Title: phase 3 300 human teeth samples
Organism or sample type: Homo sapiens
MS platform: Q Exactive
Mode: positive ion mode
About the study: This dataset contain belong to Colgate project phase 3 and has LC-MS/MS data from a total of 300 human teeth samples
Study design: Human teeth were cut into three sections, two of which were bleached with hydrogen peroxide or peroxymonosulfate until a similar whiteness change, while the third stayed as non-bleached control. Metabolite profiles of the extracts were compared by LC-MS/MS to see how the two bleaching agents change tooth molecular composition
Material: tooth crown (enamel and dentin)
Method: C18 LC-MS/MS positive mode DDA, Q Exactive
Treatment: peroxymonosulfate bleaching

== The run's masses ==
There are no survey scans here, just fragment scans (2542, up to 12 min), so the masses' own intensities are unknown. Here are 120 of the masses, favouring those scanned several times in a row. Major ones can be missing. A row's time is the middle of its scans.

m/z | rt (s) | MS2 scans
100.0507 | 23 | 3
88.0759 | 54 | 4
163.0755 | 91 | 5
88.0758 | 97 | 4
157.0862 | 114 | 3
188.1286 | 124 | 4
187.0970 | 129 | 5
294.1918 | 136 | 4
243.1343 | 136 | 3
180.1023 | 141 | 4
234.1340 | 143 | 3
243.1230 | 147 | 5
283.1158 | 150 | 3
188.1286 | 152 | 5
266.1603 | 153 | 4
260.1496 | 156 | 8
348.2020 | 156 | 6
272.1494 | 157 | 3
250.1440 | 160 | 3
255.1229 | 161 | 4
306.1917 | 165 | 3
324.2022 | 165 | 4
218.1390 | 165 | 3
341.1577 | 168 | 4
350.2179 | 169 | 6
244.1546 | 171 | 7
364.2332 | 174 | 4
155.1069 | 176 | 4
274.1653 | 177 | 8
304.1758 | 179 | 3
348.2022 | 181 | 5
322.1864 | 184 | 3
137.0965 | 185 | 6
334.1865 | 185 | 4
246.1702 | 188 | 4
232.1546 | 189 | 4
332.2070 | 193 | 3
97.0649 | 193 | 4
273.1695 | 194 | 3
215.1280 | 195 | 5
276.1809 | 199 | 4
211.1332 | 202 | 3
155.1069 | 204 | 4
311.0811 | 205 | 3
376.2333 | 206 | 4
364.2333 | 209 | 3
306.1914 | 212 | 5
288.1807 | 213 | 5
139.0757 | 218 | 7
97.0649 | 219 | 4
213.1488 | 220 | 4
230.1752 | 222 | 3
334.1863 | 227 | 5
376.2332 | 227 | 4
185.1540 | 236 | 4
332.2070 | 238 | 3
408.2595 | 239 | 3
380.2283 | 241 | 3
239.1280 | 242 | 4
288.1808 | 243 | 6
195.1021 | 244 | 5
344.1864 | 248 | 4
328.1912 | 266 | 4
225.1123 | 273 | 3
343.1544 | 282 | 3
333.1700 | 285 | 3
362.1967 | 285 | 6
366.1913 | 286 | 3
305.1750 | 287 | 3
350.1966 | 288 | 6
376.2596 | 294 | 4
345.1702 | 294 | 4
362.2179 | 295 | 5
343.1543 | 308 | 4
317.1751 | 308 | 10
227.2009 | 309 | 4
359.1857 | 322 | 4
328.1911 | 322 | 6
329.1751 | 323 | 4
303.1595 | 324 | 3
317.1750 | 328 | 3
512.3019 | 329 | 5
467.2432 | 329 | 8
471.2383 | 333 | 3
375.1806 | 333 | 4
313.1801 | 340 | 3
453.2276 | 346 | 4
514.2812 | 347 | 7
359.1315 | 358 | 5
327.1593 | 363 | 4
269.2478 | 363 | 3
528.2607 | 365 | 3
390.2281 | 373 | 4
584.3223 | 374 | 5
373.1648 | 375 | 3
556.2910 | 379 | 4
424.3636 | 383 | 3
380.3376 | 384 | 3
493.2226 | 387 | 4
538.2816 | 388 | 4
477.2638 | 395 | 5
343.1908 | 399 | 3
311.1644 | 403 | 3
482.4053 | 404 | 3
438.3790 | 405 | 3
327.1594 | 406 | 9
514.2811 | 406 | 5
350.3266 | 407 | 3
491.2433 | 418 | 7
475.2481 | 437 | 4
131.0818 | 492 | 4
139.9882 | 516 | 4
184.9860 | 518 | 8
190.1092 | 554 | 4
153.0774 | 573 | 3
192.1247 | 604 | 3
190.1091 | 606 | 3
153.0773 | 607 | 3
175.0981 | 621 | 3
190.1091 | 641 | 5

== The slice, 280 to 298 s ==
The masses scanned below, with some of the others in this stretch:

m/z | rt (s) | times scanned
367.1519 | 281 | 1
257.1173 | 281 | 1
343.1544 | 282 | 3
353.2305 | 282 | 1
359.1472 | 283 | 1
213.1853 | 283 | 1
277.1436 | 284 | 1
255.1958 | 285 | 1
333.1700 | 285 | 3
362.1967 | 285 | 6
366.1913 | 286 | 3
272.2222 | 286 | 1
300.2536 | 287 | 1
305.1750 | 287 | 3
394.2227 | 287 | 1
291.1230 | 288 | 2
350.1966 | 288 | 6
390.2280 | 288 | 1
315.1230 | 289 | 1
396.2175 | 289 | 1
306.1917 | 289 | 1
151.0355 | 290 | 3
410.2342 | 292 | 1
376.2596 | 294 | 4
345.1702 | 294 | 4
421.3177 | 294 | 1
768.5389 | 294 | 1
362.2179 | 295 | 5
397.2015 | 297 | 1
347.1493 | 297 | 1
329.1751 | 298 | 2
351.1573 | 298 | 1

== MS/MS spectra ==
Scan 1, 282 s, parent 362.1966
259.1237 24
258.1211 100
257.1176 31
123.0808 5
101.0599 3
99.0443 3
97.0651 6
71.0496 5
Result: The ion is C20H28NO5+. This scan alone may not settle the call. Some main peaks are unassigned, so the spectrum may be mixed.

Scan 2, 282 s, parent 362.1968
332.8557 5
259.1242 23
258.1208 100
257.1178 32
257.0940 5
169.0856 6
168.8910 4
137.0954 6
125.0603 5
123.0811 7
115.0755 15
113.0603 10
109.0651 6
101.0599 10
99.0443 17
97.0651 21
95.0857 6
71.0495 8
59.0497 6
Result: The ion is C20H28NO5+. This scan alone may not settle the call. Some main peaks are unassigned, so the spectrum may be mixed.

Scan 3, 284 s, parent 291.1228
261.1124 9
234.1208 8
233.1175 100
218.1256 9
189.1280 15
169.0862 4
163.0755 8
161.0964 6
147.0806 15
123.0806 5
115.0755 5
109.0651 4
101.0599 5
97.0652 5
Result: Likely formula C16H18O5 ([M+H]+, ion C16H19O5+). This scan alone may not settle the call. Estimated probability 0.83.

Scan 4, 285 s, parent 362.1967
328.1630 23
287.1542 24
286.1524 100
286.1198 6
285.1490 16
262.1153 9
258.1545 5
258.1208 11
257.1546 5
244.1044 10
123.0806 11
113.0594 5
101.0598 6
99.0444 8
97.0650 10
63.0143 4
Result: The ion is C20H28NO5+. This scan alone may not settle the call. Some main peaks are unassigned, so the spectrum may be mixed.

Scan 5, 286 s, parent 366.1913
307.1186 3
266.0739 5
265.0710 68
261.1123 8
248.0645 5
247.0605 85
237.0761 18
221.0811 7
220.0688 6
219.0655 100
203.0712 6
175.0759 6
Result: Likely formula C19H24O6 ([M+NH4]+, ion C19H28NO6+). Estimated probability 0.85.

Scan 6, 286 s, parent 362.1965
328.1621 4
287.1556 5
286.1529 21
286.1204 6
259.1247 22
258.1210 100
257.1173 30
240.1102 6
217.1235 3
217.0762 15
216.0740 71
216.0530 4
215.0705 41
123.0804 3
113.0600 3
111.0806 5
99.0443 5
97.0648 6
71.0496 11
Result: The ion is C20H28NO5+. This scan alone may not settle the call. Some main peaks are unassigned, so the spectrum may be mixed.

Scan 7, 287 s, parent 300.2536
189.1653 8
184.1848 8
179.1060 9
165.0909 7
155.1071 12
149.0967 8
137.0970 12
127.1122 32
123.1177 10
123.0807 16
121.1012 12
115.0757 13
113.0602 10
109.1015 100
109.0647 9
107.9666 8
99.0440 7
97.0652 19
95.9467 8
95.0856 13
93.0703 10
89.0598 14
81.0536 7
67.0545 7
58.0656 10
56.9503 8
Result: Fragments: 127.1122 C8H15O+, 109.1015 C8H13+, 97.0652 C6H9O+, 95.0856 C7H11+. Likely formula C17H30O3 ([M+NH4]+, ion C17H34NO3+). Estimated probability 0.92.

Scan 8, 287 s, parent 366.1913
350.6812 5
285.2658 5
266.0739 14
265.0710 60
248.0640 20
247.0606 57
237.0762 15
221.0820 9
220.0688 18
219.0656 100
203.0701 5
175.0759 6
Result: Peaks explained: 265.0710 C13H13O6+, 219.0656 C12H11O4+. Likely formula C19H24O6 ([M+NH4]+, ion C19H28NO6+). Estimated probability 0.85.

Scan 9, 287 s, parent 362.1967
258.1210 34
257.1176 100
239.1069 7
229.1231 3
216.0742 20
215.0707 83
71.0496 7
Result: Fragment formulas: 257.1176 C16H17O3+, 215.0707 C13H11O3+, 71.0496 C4H7O+. Likely formula C20H24O5 ([M+NH4]+, ion C20H28NO5+). Estimated probability 0.85.
Ranked candidates for C20H24O5 [M+NH4]+:
CC(C)=CCC(OC(=O)C(C)C)c1coc(-c2cc(O)ccc2O)c1 (10%)
none of these (90%)

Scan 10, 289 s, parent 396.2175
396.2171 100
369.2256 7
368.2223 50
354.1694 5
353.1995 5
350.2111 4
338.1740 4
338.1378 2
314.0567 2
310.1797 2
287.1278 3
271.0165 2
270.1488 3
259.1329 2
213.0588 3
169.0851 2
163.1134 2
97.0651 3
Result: Peaks explained: 368.2223 C23H30NO3+, 354.1694 C21H24NO4+, 350.2111 C23H28NO2+, 270.1488 C17H20NO2+. The ion is C24H30NO4+. Estimated probability 0.99.

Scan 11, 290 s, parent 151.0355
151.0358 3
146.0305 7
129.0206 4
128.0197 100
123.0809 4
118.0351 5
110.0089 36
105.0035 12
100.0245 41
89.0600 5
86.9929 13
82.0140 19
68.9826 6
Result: Reads as magnesium adduct ion (MgC5H7N2O2+). Estimated probability 0.79.

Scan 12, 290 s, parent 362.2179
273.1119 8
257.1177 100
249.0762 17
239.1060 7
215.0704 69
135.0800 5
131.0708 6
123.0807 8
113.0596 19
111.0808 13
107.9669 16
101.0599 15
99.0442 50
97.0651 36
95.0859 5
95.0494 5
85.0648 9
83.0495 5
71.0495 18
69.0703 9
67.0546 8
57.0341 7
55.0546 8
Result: The ion is C17H32NO7+. This scan alone may not settle the call. Some main peaks are unassigned, so the spectrum may be mixed.

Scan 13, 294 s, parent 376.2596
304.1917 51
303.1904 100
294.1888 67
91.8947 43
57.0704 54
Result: The ion is C21H34N3O3+. This scan alone may not settle the call. Some main peaks are unassigned, so the spectrum may be mixed.

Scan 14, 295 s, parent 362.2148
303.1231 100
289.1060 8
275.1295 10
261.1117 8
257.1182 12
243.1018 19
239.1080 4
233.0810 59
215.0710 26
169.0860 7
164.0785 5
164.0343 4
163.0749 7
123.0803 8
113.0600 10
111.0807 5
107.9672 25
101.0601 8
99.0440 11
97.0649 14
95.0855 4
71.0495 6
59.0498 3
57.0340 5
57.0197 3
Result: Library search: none. No confident formula. Low-mass fragments fit 113.0600 C6H9O2+, 101.0601 C5H9O2+, 71.0495 C4H7O+, 57.0340 C3H5O+.

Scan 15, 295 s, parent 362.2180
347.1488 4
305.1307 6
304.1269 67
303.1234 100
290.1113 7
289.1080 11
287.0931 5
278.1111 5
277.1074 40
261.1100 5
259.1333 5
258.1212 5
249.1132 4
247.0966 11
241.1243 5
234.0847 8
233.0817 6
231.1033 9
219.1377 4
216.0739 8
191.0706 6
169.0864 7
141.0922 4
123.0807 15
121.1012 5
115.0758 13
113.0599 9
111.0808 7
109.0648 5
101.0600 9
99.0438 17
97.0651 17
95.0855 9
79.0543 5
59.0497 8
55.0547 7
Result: The ion is C17H32NO7+. This scan alone may not settle the call. Some main peaks are unassigned, so the spectrum may be mixed.

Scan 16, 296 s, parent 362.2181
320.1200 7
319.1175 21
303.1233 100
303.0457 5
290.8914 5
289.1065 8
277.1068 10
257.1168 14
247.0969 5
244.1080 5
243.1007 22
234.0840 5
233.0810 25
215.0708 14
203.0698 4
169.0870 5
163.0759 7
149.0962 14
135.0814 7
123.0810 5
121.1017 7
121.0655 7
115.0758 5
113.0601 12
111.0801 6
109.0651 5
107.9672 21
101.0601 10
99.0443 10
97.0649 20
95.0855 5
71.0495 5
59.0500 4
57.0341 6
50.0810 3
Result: Fragments: 149.0962 C10H13O+, 113.0601 C6H9O2+, 99.0443 C5H7O2+, 97.0649 C6H9O+. Ion formula probably C17H32NO7+. Some main peaks are unassigned, so the spectrum may be mixed.

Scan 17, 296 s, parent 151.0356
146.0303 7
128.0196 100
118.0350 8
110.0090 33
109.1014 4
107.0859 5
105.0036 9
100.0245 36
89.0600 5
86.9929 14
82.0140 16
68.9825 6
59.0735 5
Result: Reads as magnesium adduct ion (MgC5H7N2O2+). Estimated probability 0.79.

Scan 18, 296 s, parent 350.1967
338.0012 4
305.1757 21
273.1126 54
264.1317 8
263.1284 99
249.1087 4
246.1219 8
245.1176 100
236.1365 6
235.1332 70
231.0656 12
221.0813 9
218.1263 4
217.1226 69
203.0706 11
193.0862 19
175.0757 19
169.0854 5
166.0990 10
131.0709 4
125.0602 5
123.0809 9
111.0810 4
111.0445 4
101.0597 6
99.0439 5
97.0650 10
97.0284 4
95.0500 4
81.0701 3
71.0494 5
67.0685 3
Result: Assigned product ions: 305.1757 C18H25O4+, 273.1126 C16H17O4+, 263.1284 C15H19O4+, 245.1176 C15H17O3+, 235.1332 C14H19O3+, 217.1226 C14H17O2+. Likely formula C19H24O5 ([M+NH4]+, ion C19H28NO5+). Estimated probability 0.87.

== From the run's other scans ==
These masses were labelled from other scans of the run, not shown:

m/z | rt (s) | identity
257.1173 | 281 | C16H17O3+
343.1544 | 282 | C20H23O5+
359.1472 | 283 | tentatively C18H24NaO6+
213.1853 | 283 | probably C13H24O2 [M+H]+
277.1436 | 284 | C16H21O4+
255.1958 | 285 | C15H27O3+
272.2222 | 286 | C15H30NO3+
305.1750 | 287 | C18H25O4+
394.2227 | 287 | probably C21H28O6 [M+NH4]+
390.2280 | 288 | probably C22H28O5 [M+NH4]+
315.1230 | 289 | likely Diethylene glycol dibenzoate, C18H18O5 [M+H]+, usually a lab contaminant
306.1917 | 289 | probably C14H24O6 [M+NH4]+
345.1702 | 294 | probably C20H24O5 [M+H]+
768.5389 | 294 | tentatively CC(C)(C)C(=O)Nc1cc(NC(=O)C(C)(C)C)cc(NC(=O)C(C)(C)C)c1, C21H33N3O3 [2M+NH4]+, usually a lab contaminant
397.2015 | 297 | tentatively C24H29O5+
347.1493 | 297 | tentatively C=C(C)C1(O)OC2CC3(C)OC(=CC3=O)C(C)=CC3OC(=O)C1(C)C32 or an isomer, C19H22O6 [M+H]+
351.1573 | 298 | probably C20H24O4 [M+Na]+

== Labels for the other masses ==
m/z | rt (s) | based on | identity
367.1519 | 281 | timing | probably [M+Na]+ of the molecule that gives 362.1967 (C20H24O5)
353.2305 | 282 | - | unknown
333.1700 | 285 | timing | probably [M+H]+ of the molecule that gives 350.1966 (C19H24O5)
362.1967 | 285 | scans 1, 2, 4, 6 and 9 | probably C20H24O5 [M+NH4]+
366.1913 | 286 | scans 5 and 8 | probably C19H24O6 [M+NH4]+
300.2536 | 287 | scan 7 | probably C17H30O3 [M+NH4]+
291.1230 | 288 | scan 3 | probably C16H18O5 [M+H]+
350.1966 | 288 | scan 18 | probably C19H24O5 [M+NH4]+
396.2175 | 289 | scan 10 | C24H30NO4+
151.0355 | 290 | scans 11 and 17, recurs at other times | probably a magnesium adduct ion (perhaps background, or a peak's tail)
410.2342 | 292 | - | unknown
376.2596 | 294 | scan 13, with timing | probably [M+H]+ of the molecule that gives 768.5389 (C21H33N3O3), usually a lab contaminant
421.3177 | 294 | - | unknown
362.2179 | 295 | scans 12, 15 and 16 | probably C17H32NO7+ (the spectrum may be mixed)
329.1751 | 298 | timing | probably [M+H]+ of the molecule that gives 351.1573 (C20H24O4)

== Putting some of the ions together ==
- At 285 s, 2 masses probably come from one molecule, C20H24O5: 362.1967 [M+NH4]+ and 367.1519 [M+Na]+.
- At 288 s, 2 masses probably come from one molecule, C19H24O5: 350.1966 [M+NH4]+ and 333.1700 [M+H]+.
- At 294 s, 2 masses probably come from one molecule, tentatively CC(C)(C)C(=O)Nc1cc(NC(=O)C(C)(C)C)cc(NC(=O)C(C)(C)C)c1 (C21H33N3O3), usually a lab contaminant: 768.5389 [2M+NH4]+ and 376.2596 [M+H]+.
- At 298 s, 2 masses probably come from one molecule, C20H24O4: 351.1573 [M+Na]+ and 329.1751 [M+H]+.